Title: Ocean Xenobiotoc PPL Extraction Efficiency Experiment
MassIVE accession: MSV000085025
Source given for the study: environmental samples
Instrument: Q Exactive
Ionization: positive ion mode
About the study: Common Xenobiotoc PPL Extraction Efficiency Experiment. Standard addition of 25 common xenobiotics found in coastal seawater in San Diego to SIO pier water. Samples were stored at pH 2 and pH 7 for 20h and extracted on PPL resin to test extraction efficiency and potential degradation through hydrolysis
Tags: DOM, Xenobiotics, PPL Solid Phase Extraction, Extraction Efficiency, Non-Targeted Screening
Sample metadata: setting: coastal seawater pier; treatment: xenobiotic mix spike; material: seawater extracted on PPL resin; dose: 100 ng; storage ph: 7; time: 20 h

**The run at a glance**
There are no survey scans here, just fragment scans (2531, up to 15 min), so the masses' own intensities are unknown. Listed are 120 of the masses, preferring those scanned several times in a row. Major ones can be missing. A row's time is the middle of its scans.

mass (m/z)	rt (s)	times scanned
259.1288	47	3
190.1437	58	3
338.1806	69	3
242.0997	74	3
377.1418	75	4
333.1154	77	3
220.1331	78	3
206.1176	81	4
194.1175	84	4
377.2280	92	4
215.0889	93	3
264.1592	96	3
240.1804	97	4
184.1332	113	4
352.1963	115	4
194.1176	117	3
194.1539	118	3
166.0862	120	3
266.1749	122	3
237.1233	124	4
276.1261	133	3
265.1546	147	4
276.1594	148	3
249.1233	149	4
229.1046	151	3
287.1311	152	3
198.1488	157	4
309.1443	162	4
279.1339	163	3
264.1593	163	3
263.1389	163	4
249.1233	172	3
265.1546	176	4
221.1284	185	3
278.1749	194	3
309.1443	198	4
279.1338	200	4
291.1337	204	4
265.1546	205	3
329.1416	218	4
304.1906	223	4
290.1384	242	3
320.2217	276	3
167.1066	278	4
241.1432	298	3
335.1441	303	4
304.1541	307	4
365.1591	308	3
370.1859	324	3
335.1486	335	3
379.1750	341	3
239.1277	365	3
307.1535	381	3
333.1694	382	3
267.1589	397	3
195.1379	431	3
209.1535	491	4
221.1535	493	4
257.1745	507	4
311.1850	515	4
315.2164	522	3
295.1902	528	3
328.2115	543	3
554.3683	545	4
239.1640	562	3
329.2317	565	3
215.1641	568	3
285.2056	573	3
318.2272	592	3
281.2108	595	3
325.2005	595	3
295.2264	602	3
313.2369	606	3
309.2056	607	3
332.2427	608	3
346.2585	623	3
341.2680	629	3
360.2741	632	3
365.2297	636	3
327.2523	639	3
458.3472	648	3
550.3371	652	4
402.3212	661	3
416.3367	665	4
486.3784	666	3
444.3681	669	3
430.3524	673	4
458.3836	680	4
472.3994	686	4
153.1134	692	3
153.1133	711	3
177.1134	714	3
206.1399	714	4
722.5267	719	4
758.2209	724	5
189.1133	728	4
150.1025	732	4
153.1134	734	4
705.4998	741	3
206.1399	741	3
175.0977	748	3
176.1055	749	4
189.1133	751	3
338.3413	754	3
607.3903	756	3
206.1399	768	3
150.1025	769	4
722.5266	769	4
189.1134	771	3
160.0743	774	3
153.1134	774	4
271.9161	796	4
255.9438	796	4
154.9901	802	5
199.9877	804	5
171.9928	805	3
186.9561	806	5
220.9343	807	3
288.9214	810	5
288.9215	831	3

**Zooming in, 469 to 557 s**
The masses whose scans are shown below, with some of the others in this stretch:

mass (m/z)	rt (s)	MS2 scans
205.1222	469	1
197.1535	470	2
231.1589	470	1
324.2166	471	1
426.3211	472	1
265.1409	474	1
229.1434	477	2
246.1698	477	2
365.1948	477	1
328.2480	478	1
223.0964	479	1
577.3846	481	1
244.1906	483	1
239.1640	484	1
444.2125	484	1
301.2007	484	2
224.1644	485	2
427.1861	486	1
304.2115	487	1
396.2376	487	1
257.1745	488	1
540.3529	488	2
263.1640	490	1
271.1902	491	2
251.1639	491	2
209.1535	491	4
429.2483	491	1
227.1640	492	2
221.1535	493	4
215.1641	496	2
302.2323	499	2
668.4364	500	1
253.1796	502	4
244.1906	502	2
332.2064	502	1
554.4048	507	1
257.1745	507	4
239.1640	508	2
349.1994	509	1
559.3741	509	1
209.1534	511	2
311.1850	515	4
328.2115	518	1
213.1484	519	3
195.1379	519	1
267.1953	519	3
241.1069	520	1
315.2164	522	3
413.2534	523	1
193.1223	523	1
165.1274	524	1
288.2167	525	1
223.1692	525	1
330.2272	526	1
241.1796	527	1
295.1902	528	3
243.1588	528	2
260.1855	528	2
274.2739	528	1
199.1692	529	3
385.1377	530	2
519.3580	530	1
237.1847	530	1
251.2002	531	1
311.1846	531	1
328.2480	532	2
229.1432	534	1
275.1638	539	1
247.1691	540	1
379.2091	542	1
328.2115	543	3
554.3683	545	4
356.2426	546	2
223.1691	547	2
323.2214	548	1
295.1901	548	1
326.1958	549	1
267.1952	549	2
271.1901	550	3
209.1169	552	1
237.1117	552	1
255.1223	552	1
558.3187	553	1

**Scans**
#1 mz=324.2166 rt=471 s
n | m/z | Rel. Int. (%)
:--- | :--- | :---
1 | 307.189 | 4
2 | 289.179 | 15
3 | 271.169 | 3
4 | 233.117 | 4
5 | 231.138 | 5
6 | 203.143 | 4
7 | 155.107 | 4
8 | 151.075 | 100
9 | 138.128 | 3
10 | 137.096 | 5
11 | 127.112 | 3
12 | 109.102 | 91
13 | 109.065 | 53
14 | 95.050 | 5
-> Composition C18H30NO4+; not identified further. (p = 1.00).
Annotated peaks: m/z 95.050 C6H7O+; m/z 109.065 C7H9O+; m/z 109.102 C8H13+; m/z 137.096 C9H13O+; m/z 151.075 C9H11O2+; m/z 231.138 C15H19O2+

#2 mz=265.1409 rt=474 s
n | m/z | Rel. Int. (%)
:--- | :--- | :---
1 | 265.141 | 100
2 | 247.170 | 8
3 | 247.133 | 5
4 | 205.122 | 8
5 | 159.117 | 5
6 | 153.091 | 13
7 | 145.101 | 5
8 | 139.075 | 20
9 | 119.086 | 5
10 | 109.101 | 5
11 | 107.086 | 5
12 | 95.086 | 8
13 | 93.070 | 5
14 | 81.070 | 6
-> Composition C13H22NaO4+; not identified further. This ion alone may not settle the call. (p = 0.98).
Annotated peaks: m/z 81.070 C6H9+; m/z 93.070 C7H9+; m/z 95.086 C7H11+; m/z 107.086 C8H11+; m/z 109.101 C8H13+; m/z 119.086 C9H11+; m/z 139.075 C8H11O2+; m/z 145.101 C11H13+; m/z 153.091 C9H13O2+; m/z 159.117 C12H15+; m/z 205.122 C13H17O2+; m/z 265.141 precursor

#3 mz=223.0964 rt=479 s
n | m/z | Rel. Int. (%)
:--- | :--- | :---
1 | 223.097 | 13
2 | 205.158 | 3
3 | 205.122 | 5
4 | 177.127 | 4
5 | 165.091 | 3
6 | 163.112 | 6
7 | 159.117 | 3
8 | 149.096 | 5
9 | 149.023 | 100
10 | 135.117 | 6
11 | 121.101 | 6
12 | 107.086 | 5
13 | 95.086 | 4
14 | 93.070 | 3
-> Composition C12H15O4+; not identified further. (p = 1.00). Likely class: Benzene and substituted derivatives.
Annotated peaks: m/z 107.086 C8H11+; m/z 135.117 C10H15+; m/z 149.023 C8H5O3+; m/z 149.096 C10H13O+; m/z 223.097 precursor

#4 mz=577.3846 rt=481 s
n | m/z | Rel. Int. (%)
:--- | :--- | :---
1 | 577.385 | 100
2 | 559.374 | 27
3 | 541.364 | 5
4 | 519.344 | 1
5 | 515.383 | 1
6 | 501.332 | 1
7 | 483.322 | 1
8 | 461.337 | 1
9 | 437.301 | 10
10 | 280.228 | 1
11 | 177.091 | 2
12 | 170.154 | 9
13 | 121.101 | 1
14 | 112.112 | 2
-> Best ion formula, uncertain: C32H53N2O7+. (p = 0.66).
Annotated peaks: m/z 112.112 C7H14N+; m/z 170.154 C10H20NO+; m/z 177.091 C11H13O2+; m/z 280.228 C17H30NO2+; m/z 437.301 C24H41N2O5+; m/z 501.332 C29H45N2O5+; m/z 541.364 C32H49N2O5+; m/z 559.374 C32H51N2O6+; m/z 577.385 precursor

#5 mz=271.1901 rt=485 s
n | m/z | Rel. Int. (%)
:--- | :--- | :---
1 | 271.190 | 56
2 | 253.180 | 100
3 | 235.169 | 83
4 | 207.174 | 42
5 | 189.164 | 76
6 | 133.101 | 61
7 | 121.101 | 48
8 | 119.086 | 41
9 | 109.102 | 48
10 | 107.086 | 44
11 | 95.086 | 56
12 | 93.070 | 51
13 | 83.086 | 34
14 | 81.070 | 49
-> A weak lead: FA 15:2;O2, C15H26O4, [M+H]+. (p = 0.66).
Annotated peaks: m/z 81.070 C6H9+; m/z 83.086 C6H11+; m/z 93.070 C7H9+; m/z 95.086 C7H11+; m/z 107.086 C8H11+; m/z 109.102 C8H13+; m/z 119.086 C9H11+; m/z 189.164 C14H21+; m/z 207.174 C14H23O+; m/z 235.169 C15H23O2+; m/z 253.180 C15H25O3+; m/z 271.190 precursor

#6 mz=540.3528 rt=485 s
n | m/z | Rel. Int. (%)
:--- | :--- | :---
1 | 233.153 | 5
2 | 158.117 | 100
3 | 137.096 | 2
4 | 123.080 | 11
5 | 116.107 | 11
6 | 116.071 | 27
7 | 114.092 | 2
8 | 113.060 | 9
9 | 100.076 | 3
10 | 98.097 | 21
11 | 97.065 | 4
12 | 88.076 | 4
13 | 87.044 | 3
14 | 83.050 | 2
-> Composition C29H50NO8+; not identified further. (p = 1.00). Likely class: Organooxygen compounds.
Annotated peaks: m/z 88.076 C4H10NO+; m/z 98.097 C6H12N+; m/z 113.060 C6H9O2+; m/z 116.071 C5H10NO2+; m/z 116.107 C6H14NO+; m/z 123.080 C8H11O+; m/z 158.117 C8H16NO2+; m/z 233.153 C15H21O2+

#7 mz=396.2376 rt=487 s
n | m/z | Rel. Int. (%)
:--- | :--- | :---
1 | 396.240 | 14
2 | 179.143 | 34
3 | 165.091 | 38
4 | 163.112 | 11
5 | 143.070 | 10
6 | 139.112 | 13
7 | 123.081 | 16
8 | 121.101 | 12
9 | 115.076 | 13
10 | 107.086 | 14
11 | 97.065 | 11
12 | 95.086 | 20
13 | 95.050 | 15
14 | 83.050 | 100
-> Composition C21H34NO6+; not identified further. (p = 1.00).
Annotated peaks: m/z 83.050 C5H7O+; m/z 95.050 C6H7O+; m/z 95.086 C7H11+; m/z 97.065 C6H9O+; m/z 107.086 C8H11+; m/z 115.076 C6H11O2+; m/z 123.081 C8H11O+; m/z 139.112 C9H15O+; m/z 143.070 C7H11O3+; m/z 163.112 C11H15O+; m/z 165.091 C10H13O2+; m/z 179.143 C12H19O+; m/z 396.240 precursor

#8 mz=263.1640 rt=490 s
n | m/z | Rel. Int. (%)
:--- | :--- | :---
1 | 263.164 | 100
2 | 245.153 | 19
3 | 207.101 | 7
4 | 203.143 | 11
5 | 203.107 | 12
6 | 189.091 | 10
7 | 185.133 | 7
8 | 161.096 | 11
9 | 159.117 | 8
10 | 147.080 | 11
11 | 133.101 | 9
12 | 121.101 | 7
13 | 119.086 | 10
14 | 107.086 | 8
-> Level 3: related to the [M+H]+ ion of Damsin, C=C1C(=O)OC2C1CCC(C)C1CCC(=O)C12C, with +CH2 (+14.0157 Da). Formula C16H22O3, [M+H]+. Suggests one more CH2 (methylated form or homolog). The formula is firmer than the structure.
Annotated peaks: m/z 107.086 C8H11+; m/z 119.086 C9H11+; m/z 147.080 C10H11O+; m/z 159.117 C12H15+; m/z 161.096 C11H13O+; m/z 185.133 C14H17+; m/z 189.091 C12H13O2+; m/z 203.107 C13H15O2+; m/z 203.143 C14H19O+; m/z 245.153 C16H21O2+; m/z 263.164 precursor

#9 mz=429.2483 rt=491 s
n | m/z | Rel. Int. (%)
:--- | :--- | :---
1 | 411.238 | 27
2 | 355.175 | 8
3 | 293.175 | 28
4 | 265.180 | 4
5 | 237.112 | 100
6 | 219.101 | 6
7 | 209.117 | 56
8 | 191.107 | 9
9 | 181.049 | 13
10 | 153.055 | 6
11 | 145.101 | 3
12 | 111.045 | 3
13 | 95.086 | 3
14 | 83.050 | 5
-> Composition C22H37O8+; not identified further. (p = 0.98).
Annotated peaks: m/z 83.050 C5H7O+; m/z 153.055 C8H9O3+; m/z 181.049 C9H9O4+; m/z 191.107 C12H15O2+; m/z 209.117 C12H17O3+; m/z 237.112 C13H17O4+; m/z 293.175 C17H25O4+; m/z 355.175 C18H27O7+; m/z 411.238 C22H35O7+

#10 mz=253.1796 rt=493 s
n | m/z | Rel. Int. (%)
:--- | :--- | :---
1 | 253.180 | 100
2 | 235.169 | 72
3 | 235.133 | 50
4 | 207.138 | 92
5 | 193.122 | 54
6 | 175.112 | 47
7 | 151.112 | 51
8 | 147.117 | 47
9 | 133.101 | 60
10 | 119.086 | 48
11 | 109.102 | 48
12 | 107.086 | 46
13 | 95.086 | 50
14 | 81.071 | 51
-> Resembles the [M+H-H2O]+ spectrum of 5-hydroxyculmorin (CC1(C)C(O)CCC2(C)C3C(O)CC2(C)C(O)C31, m/z 237.1849); the precursor differs by +O. That gives C15H25O3+. The scaffold is a hypothesis.
Annotated peaks: m/z 81.071 C6H9+; m/z 95.086 C7H11+; m/z 107.086 C8H11+; m/z 109.102 C8H13+; m/z 119.086 C9H11+; m/z 147.117 C11H15+; m/z 151.112 C10H15O+; m/z 175.112 C12H15O+; m/z 193.122 C12H17O2+; m/z 235.169 C15H23O2+; m/z 253.180 precursor

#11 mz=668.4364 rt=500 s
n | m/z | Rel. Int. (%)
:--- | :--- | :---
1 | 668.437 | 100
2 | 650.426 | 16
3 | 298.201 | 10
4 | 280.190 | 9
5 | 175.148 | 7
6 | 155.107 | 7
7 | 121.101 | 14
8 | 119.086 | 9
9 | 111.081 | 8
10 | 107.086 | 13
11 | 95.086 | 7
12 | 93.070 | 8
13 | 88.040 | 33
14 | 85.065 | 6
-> Composition C36H62NO10+; not identified further. (p = 0.99).
Annotated peaks: m/z 85.065 C5H9O+; m/z 88.040 C3H6NO2+; m/z 93.070 C7H9+; m/z 95.086 C7H11+; m/z 107.086 C8H11+; m/z 111.081 C7H11O+; m/z 119.086 C9H11+; m/z 155.107 C9H15O2+; m/z 175.148 C13H19+; m/z 298.201 C16H28NO4+; m/z 650.426 C36H60NO9+; m/z 668.437 precursor

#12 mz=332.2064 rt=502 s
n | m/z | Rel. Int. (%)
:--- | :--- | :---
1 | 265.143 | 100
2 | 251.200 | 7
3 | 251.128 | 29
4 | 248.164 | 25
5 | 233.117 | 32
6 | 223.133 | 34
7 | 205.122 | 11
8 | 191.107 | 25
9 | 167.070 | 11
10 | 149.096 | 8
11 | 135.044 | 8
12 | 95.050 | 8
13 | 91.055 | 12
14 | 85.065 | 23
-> Composition C16H30NO6+; not identified further. (p = 1.00).
Annotated peaks: m/z 85.065 C5H9O+; m/z 91.055 C7H7+; m/z 95.050 C6H7O+; m/z 135.044 C8H7O2+; m/z 149.096 C10H13O+; m/z 167.070 C9H11O3+; m/z 205.122 C13H17O2+; m/z 223.133 C13H19O3+; m/z 233.117 C14H17O3+; m/z 248.164 C15H22NO2+; m/z 251.128 C14H19O4+; m/z 265.143 C15H21O4+

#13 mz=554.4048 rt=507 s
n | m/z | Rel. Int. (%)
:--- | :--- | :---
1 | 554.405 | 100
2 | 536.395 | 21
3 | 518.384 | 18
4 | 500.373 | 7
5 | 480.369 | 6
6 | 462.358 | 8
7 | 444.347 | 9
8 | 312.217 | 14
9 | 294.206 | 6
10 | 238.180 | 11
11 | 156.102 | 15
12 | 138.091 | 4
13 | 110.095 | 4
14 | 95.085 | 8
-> Composition C31H56NO7+; not identified further. (p = 0.91).
Annotated peaks: m/z 138.091 C8H12NO+; m/z 156.102 C8H14NO2+; m/z 238.180 C14H24NO2+; m/z 294.206 C17H28NO3+; m/z 312.217 C17H30NO4+; m/z 444.347 C28H46NO3+; m/z 462.358 C28H48NO4+; m/z 480.369 C28H50NO5+; m/z 518.384 C31H52NO5+; m/z 536.395 C31H54NO6+; m/z 554.405 precursor

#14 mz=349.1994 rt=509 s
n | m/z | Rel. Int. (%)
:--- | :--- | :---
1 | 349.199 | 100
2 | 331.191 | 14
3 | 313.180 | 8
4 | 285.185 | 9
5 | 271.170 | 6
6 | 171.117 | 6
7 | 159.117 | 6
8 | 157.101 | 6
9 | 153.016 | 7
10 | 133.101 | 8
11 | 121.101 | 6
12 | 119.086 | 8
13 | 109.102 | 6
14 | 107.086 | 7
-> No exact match. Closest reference: 3,8,12,16-tetramethyl-7,18-dioxatricyclo[13.3.0.06,8]octadeca-2,11,15-trien-17-one, CC1=CCCC2(C)OC2CCC(C)=CC2OC(=O)C(C)=C2CC1 ([M+H]+ 317.2111), shifted by +31.9898 (+O2). Formula C20H28O5, [M+H]+. Treat the relationship as a lead only.
Annotated peaks: m/z 107.086 C8H11+; m/z 109.102 C8H13+; m/z 119.086 C9H11+; m/z 157.101 C12H13+; m/z 159.117 C12H15+; m/z 171.117 C13H15+; m/z 285.185 C19H25O2+; m/z 313.180 C20H25O3+; m/z 331.191 C20H27O4+; m/z 349.199 precursor

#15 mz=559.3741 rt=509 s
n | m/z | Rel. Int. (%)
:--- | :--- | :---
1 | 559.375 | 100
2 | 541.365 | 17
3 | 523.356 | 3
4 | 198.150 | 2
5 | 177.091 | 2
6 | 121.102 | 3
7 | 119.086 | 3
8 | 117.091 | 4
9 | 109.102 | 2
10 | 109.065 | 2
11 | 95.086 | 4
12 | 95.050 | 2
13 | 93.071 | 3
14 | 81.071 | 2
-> Best ion formula, uncertain: C32H51N2O6+. (p = 0.60).
Annotated peaks: m/z 81.071 C6H9+; m/z 93.071 C7H9+; m/z 95.050 C6H7O+; m/z 95.086 C7H11+; m/z 109.065 C7H9O+; m/z 109.102 C8H13+; m/z 117.091 C6H13O2+; m/z 119.086 C9H11+; m/z 177.091 C11H13O2+; m/z 198.150 C11H20NO2+; m/z 523.356 C32H47N2O4+; m/z 541.365 C32H49N2O5+; m/z 559.375 precursor

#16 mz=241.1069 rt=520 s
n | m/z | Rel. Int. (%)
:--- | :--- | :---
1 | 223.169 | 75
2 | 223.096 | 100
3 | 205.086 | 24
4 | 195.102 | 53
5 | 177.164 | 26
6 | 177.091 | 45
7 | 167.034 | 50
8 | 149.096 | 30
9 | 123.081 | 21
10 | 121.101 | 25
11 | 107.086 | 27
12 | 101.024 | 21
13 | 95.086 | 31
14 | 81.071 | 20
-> Ion C12H17O5+, likely [M+H]+ of C12H16O5; structure open. (p = 0.87).
Annotated peaks: m/z 81.071 C6H9+; m/z 95.086 C7H11+; m/z 101.024 C4H5O3+; m/z 107.086 C8H11+; m/z 123.081 C8H11O+; m/z 149.096 C10H13O+; m/z 167.034 C8H7O4+; m/z 177.091 C11H13O2+; m/z 195.102 C11H15O3+; m/z 205.086 C12H13O3+; m/z 223.096 C12H15O4+

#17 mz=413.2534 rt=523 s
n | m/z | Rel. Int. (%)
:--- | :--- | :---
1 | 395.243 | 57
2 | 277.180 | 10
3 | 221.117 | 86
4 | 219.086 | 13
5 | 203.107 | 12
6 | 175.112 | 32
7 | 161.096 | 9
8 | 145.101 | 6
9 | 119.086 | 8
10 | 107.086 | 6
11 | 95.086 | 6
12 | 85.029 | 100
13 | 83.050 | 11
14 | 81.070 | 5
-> Best ion formula, uncertain: C22H37O7+. (p = 0.80).
Annotated peaks: m/z 81.070 C6H9+; m/z 83.050 C5H7O+; m/z 85.029 C4H5O2+; m/z 95.086 C7H11+; m/z 107.086 C8H11+; m/z 119.086 C9H11+; m/z 145.101 C11H13+; m/z 161.096 C11H13O+; m/z 175.112 C12H15O+; m/z 203.107 C13H15O2+; m/z 219.086 C9H15O6+; m/z 221.117 C13H17O3+; m/z 277.180 C17H25O3+; m/z 395.243 C22H35O6+

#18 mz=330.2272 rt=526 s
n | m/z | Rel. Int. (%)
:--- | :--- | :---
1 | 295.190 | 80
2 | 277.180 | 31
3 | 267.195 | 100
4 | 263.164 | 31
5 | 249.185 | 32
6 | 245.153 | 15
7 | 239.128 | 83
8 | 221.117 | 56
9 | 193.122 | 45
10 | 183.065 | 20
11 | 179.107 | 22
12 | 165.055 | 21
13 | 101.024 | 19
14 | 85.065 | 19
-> Ion C17H32NO5+, likely [M+NH4]+ of C17H28O5; structure open. (p = 0.94).
Annotated peaks: m/z 85.065 C5H9O+; m/z 101.024 C4H5O3+; m/z 165.055 C9H9O3+; m/z 179.107 C11H15O2+; m/z 245.153 C16H21O2+; m/z 249.185 C16H25O2+; m/z 263.164 C16H23O3+; m/z 267.195 C16H27O3+; m/z 277.180 C17H25O3+; m/z 295.190 C17H27O4+

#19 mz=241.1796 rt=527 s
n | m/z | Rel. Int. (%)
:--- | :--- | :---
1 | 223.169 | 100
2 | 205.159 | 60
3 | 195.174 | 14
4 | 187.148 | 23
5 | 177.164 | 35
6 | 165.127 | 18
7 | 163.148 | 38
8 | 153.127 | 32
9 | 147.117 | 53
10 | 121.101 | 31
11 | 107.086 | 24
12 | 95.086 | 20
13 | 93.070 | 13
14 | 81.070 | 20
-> Ion C14H25O3+, likely [M+H]+ of C14H24O3; structure open. (p = 0.94).
Annotated peaks: m/z 81.070 C6H9+; m/z 93.070 C7H9+; m/z 95.086 C7H11+; m/z 107.086 C8H11+; m/z 147.117 C11H15+; m/z 153.127 C10H17O+; m/z 163.148 C12H19+; m/z 165.127 C11H17O+; m/z 177.164 C13H21+; m/z 187.148 C14H19+; m/z 195.174 C13H23O+; m/z 205.159 C14H21O+; m/z 223.169 C14H23O2+

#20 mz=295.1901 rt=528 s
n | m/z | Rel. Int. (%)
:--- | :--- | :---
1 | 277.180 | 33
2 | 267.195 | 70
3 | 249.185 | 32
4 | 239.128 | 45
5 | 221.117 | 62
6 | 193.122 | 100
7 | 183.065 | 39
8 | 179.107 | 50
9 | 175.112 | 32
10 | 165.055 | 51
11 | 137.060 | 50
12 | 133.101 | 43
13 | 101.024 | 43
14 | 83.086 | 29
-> Appears at about the same time as scan 18, and the two masses fit one molecule, C17H28O5, as [M+NH4]+ there and [M+H-H2O]+ here. The ion is then C17H27O4+.
Annotated peaks: m/z 83.086 C6H11+; m/z 101.024 C4H5O3+; m/z 137.060 C8H9O2+; m/z 165.055 C9H9O3+; m/z 175.112 C12H15O+; m/z 179.107 C11H15O2+; m/z 183.065 C9H11O4+; m/z 193.122 C12H17O2+; m/z 221.117 C13H17O3+; m/z 239.128 C13H19O4+; m/z 249.185 C16H25O2+; m/z 267.195 C16H27O3+; m/z 277.180 C17H25O3+

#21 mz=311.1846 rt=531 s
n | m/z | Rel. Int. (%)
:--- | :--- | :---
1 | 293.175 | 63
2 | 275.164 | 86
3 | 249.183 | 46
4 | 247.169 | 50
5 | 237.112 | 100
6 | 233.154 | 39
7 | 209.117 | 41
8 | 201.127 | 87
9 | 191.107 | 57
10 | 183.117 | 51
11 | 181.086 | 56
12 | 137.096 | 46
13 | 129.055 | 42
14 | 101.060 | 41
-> Composition C17H27O5+; not identified further. (p = 0.99).
Annotated peaks: m/z 101.060 C5H9O2+; m/z 129.055 C6H9O3+; m/z 137.096 C9H13O+; m/z 181.086 C10H13O3+; m/z 183.117 C14H15+; m/z 191.107 C12H15O2+; m/z 201.127 C14H17O+; m/z 233.154 C15H21O2+; m/z 237.112 C13H17O4+; m/z 247.169 C16H23O2+; m/z 275.164 C17H23O3+; m/z 293.175 C17H25O4+

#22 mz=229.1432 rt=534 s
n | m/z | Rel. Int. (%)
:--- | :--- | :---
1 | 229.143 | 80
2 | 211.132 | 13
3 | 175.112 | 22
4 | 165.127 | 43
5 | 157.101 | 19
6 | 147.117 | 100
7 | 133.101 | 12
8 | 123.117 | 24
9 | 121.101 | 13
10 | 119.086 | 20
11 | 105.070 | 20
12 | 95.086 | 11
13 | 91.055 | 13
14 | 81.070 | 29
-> C12H20O4, [M+H]+: FA 12:2;O2 or an isomer (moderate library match). Compound class: fatty acid.
Annotated peaks: m/z 81.070 C6H9+; m/z 91.055 C7H7+; m/z 95.086 C7H11+; m/z 105.070 C8H9+; m/z 119.086 C9H11+; m/z 123.117 C9H15+; m/z 147.117 C11H15+; m/z 157.101 C12H13+; m/z 165.127 C11H17O+; m/z 175.112 C12H15O+; m/z 229.143 precursor

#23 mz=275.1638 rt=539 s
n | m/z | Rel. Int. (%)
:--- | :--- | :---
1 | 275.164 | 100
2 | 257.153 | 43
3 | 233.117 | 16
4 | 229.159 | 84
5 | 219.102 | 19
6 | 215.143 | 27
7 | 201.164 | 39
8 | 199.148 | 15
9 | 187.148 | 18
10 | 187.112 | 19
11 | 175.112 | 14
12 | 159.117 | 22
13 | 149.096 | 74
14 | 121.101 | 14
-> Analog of 1,2-Dihydro-alpha-santonin (CC1=C2C3OC(=O)C(C)C3CCC2(C)CCC1=O); mass difference +26.0157, +C2H2. So [M+H]+ of C17H22O3. The scaffold is a hypothesis.
Annotated peaks: m/z 149.096 C10H13O+; m/z 159.117 C12H15+; m/z 175.112 C12H15O+; m/z 187.112 C13H15O+; m/z 187.148 C14H19+; m/z 201.164 C15H21+; m/z 215.143 C15H19O+; m/z 229.159 C16H21O+; m/z 257.153 C17H21O2+; m/z 275.164 precursor

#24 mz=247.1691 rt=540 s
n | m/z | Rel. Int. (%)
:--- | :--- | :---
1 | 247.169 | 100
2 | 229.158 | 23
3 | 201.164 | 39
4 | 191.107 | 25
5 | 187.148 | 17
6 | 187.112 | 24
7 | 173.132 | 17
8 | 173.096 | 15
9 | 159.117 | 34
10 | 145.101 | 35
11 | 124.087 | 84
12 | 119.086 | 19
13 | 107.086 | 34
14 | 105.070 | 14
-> Composition C16H23O2+; not identified further. (p = 1.00).
Annotated peaks: m/z 105.070 C8H9+; m/z 107.086 C8H11+; m/z 119.086 C9H11+; m/z 145.101 C11H13+; m/z 159.117 C12H15+; m/z 173.096 C12H13O+; m/z 173.132 C13H17+; m/z 187.112 C13H15O+; m/z 187.148 C14H19+; m/z 191.107 C12H15O2+; m/z 201.164 C15H21+; m/z 229.158 C16H21O+; m/z 247.169 precursor

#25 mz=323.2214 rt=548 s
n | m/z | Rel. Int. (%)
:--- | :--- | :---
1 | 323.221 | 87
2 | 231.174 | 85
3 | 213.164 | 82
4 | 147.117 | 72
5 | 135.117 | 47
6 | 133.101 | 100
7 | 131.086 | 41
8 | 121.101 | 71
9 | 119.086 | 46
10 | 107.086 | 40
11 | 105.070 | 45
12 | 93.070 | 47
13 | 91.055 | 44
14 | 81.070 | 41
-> Composition C19H31O4+; not identified further. (p = 1.00).
Annotated peaks: m/z 81.070 C6H9+; m/z 91.055 C7H7+; m/z 93.070 C7H9+; m/z 105.070 C8H9+; m/z 107.086 C8H11+; m/z 119.086 C9H11+; m/z 131.086 C10H11+; m/z 135.117 C10H15+; m/z 147.117 C11H15+; m/z 213.164 C16H21+; m/z 231.174 C16H23O+; m/z 323.221 precursor

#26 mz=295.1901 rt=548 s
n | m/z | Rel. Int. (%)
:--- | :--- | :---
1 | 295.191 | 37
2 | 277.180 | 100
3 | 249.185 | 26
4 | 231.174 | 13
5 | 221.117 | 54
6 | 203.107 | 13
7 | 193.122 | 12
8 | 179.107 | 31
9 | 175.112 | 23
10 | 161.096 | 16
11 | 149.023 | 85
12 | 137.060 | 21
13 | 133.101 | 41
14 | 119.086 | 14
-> Ion C17H27O4+, likely [M+H]+ of C17H26O4; structure open. (p = 0.94).
Annotated peaks: m/z 119.086 C9H11+; m/z 137.060 C8H9O2+; m/z 149.023 C8H5O3+; m/z 161.096 C11H13O+; m/z 175.112 C12H15O+; m/z 179.107 C11H15O2+; m/z 193.122 C12H17O2+; m/z 221.117 C13H17O3+; m/z 231.174 C16H23O+; m/z 249.185 C16H25O2+; m/z 277.180 C17H25O3+; m/z 295.191 precursor
Candidates for C17H26O4 [M+H]+, with the chance of each: CC(C)(C)C1=CC(O)(CCC(=O)O)C=C(C(C)(C)C)C1=O: 0.15; something else: 0.85

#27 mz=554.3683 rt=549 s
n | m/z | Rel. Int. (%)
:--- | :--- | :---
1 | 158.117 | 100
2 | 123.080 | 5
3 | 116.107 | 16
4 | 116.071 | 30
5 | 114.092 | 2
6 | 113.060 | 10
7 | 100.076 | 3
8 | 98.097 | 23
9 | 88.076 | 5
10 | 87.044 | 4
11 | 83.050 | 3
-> Composition C30H52NO8+; not identified further. (p = 0.98). Likely class: Organooxygen compounds.
Annotated peaks: m/z 88.076 C4H10NO+; m/z 98.097 C6H12N+; m/z 113.060 C6H9O2+; m/z 116.071 C5H10NO2+; m/z 116.107 C6H14NO+; m/z 123.080 C8H11O+; m/z 158.117 C8H16NO2+

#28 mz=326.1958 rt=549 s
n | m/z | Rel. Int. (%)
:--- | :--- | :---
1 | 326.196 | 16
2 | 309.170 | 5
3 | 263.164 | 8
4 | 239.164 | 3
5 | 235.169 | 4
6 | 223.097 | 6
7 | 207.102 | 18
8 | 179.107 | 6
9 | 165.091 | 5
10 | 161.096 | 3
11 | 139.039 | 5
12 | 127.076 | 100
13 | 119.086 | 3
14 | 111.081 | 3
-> Composition C17H28NO5+; not identified further. (p = 0.99).
Annotated peaks: m/z 127.076 C7H11O2+; m/z 139.039 C7H7O3+; m/z 165.091 C10H13O2+; m/z 179.107 C11H15O2+; m/z 207.102 C12H15O3+; m/z 223.097 C12H15O4+; m/z 263.164 C16H23O3+; m/z 309.170 C17H25O5+; m/z 326.196 precursor

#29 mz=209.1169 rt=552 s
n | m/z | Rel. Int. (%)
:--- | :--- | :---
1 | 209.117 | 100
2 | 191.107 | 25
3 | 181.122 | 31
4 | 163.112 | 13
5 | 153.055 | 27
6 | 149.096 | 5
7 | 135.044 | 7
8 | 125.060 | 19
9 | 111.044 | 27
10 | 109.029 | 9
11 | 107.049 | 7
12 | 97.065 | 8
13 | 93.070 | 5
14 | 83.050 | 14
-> Composition C12H17O3+; not identified further. (p = 1.00).
Annotated peaks: m/z 83.050 C5H7O+; m/z 93.070 C7H9+; m/z 97.065 C6H9O+; m/z 107.049 C7H7O+; m/z 109.029 C6H5O2+; m/z 111.044 C6H7O2+; m/z 125.060 C7H9O2+; m/z 135.044 C8H7O2+; m/z 149.096 C10H13O+; m/z 153.055 C8H9O3+; m/z 163.112 C11H15O+; m/z 181.122 C11H17O2+; m/z 191.107 C12H15O2+; m/z 209.117 precursor

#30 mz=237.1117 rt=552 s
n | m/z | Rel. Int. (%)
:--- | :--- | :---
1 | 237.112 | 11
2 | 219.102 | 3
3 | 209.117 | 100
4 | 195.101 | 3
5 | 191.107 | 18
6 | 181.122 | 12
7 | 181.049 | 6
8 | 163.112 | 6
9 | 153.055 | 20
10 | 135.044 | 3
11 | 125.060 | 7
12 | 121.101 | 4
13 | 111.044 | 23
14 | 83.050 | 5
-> Composition C13H17O4+; not identified further. (p = 0.99).
Annotated peaks: m/z 83.050 C5H7O+; m/z 111.044 C6H7O2+; m/z 125.060 C7H9O2+; m/z 153.055 C8H9O3+; m/z 163.112 C11H15O+; m/z 181.049 C9H9O4+; m/z 181.122 C11H17O2+; m/z 191.107 C12H15O2+; m/z 209.117 C12H17O3+; m/z 237.112 precursor

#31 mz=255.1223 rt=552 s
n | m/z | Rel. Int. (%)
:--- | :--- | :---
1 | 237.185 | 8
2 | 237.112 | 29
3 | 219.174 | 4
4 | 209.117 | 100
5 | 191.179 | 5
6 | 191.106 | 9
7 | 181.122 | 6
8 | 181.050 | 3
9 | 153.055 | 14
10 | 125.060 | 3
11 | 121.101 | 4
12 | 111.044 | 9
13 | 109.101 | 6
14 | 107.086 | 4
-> Ion C13H19O5+, likely [M+H]+ of C13H18O5; structure open. (p = 0.99).
Annotated peaks: m/z 109.101 C8H13+; m/z 111.044 C6H7O2+; m/z 153.055 C8H9O3+; m/z 181.122 C11H17O2+; m/z 191.106 C12H15O2+; m/z 209.117 C12H17O3+; m/z 237.112 C13H17O4+

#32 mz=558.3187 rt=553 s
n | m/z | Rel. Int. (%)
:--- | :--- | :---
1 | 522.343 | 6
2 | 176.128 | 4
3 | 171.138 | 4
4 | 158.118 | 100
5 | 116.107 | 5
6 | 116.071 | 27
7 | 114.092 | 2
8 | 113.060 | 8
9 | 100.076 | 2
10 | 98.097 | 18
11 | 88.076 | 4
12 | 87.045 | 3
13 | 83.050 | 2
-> Tentative formulas, best first: C28H49NO8P+, score 0.71. Top candidate: [M+H]+ of C28H48NO8P. If C28H49NO8P+: fragment formulas: 176.128 C8H18NO3+, 158.118 C8H16NO2+, 116.107 C6H14NO+, 116.071 C5H10NO2+, 113.060 C6H9O2+, 98.097 C6H12N+.

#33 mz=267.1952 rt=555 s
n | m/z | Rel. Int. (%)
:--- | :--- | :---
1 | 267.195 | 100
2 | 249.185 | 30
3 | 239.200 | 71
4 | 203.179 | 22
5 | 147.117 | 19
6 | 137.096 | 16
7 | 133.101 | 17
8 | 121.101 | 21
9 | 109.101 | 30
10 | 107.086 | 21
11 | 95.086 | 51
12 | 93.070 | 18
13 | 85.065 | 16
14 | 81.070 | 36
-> Composition C16H27O3+; not identified further. (p = 0.99).
Annotated peaks: m/z 81.070 C6H9+; m/z 85.065 C5H9O+; m/z 93.070 C7H9+; m/z 95.086 C7H11+; m/z 107.086 C8H11+; m/z 109.101 C8H13+; m/z 137.096 C9H13O+; m/z 147.117 C11H15+; m/z 203.179 C15H23+; m/z 239.200 C15H27O2+; m/z 249.185 C16H25O2+; m/z 267.195 precursor

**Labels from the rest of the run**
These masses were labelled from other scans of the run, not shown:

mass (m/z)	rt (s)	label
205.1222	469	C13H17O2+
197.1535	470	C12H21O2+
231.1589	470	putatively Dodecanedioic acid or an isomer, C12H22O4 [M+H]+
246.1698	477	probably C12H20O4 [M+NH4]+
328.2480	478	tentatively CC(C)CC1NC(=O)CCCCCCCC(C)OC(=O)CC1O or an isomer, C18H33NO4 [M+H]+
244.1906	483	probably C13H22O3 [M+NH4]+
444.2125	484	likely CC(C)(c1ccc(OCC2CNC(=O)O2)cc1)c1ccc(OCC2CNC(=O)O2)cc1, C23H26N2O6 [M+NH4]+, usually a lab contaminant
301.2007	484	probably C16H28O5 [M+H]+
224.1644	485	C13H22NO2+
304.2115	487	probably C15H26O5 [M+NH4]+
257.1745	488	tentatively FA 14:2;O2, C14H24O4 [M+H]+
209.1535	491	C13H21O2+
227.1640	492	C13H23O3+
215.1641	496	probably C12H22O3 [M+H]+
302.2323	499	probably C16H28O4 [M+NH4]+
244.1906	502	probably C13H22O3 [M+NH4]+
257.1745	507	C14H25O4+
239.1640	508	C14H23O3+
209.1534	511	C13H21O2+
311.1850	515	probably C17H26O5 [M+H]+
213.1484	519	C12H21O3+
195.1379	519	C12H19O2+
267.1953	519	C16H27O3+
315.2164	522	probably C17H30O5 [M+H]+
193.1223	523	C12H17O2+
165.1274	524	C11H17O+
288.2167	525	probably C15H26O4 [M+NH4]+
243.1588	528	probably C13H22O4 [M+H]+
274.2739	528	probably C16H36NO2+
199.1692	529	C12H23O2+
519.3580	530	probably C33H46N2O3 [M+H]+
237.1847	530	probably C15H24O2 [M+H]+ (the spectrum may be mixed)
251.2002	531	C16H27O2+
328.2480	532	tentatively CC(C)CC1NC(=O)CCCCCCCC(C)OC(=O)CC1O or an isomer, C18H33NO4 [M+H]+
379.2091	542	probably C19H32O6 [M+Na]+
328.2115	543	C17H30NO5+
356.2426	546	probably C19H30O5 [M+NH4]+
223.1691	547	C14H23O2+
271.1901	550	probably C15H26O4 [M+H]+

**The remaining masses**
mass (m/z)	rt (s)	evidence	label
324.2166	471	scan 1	C18H30NO4+
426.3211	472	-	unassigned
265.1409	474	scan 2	probably C13H22NaO4+
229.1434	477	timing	probably [M+H]+ of the molecule that gives 246.1698 (C12H20O4)
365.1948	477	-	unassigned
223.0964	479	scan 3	C12H15O4+
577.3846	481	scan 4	tentatively C32H53N2O7+
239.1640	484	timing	probably [M+H-H2O]+ of the molecule that gives 257.1745 (tentatively FA 14:2;O2)
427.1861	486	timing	probably [M+H]+ of the molecule that gives 444.2125 (C23H26N2O6), usually a lab contaminant
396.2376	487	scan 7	C21H34NO6+
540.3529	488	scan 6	C29H50NO8+
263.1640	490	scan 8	probably C16H22O3 [M+H]+
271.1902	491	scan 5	tentatively FA 15:2;O2, C15H26O4 [M+H]+
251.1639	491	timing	probably [M+H-2H2O]+ of the molecule that gives 304.2115 (C15H26O5)
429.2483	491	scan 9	C22H37O8+
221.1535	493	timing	probably [M+H-2H2O]+ of the molecule that gives 257.1745 (tentatively FA 14:2;O2)
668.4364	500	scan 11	C36H62NO10+
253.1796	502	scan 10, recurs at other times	C15H25O3+ (perhaps background, or a peak's tail)
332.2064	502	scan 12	C16H30NO6+
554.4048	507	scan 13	C31H56NO7+
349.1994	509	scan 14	probably C20H28O5 [M+H]+
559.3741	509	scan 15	tentatively C32H51N2O6+
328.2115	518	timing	probably [M+NH4]+ of the molecule that gives 311.1850 (C17H26O5)
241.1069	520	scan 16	probably C12H16O5 [M+H]+
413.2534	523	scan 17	tentatively C22H37O7+
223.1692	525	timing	probably [M+H-H2O]+ of the molecule that gives 241.1796 (C14H24O3)
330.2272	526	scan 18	probably C17H28O5 [M+NH4]+
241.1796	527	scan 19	probably C14H24O3 [M+H]+
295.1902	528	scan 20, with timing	probably [M+H-H2O]+ of the molecule that gives 330.2272 (C17H28O5)
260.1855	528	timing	probably [M+NH4]+ of the molecule that gives 243.1588 (C13H22O4)
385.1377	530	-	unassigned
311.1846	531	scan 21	C17H27O5+
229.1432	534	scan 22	tentatively FA 12:2;O2 or an isomer, C12H20O4 [M+H]+
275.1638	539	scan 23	probably C17H22O3 [M+H]+
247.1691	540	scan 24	C16H23O2+
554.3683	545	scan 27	C30H52NO8+
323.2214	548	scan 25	C19H31O4+
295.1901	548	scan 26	probably C17H26O4 [M+H]+
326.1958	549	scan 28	C17H28NO5+
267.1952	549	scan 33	C16H27O3+
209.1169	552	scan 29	C12H17O3+
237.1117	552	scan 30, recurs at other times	C13H17O4+ (perhaps background, or a peak's tail)
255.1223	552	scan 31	probably C13H18O5 [M+H]+
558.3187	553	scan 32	unassigned

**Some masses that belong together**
- At 477 s, 2 masses probably come from one molecule, C12H20O4: 246.1698 [M+NH4]+ and 229.1434 [M+H]+.
- At 484 s, 2 masses probably come from one molecule, likely CC(C)(c1ccc(OCC2CNC(=O)O2)cc1)c1ccc(OCC2CNC(=O)O2)cc1 (C23H26N2O6), usually a lab contaminant: 444.2125 [M+NH4]+ and 427.1861 [M+H]+.
- At 487 s, 2 masses probably come from one molecule, C15H26O5: 304.2115 [M+NH4]+ and 251.1639 [M+H-2H2O]+.
- At 488 s, 3 masses probably come from one molecule, tentatively FA 14:2;O2 (C14H24O4): 257.1745 [M+H]+, 239.1640 [M+H-H2O]+ and 221.1535 [M+H-2H2O]+.
- At 515 s, 2 masses probably come from one molecule, C17H26O5: 311.1850 [M+H]+ and 328.2115 [M+NH4]+.
- At 526 s, 2 masses probably come from one molecule, C17H28O5: 330.2272 [M+NH4]+ and 295.1902 [M+H-H2O]+.
- At 527 s, 2 masses probably come from one molecule, C14H24O3: 241.1796 [M+H]+ and 223.1692 [M+H-H2O]+.
- At 528 s, 2 masses probably come from one molecule, C13H22O4: 243.1588 [M+H]+ and 260.1855 [M+NH4]+.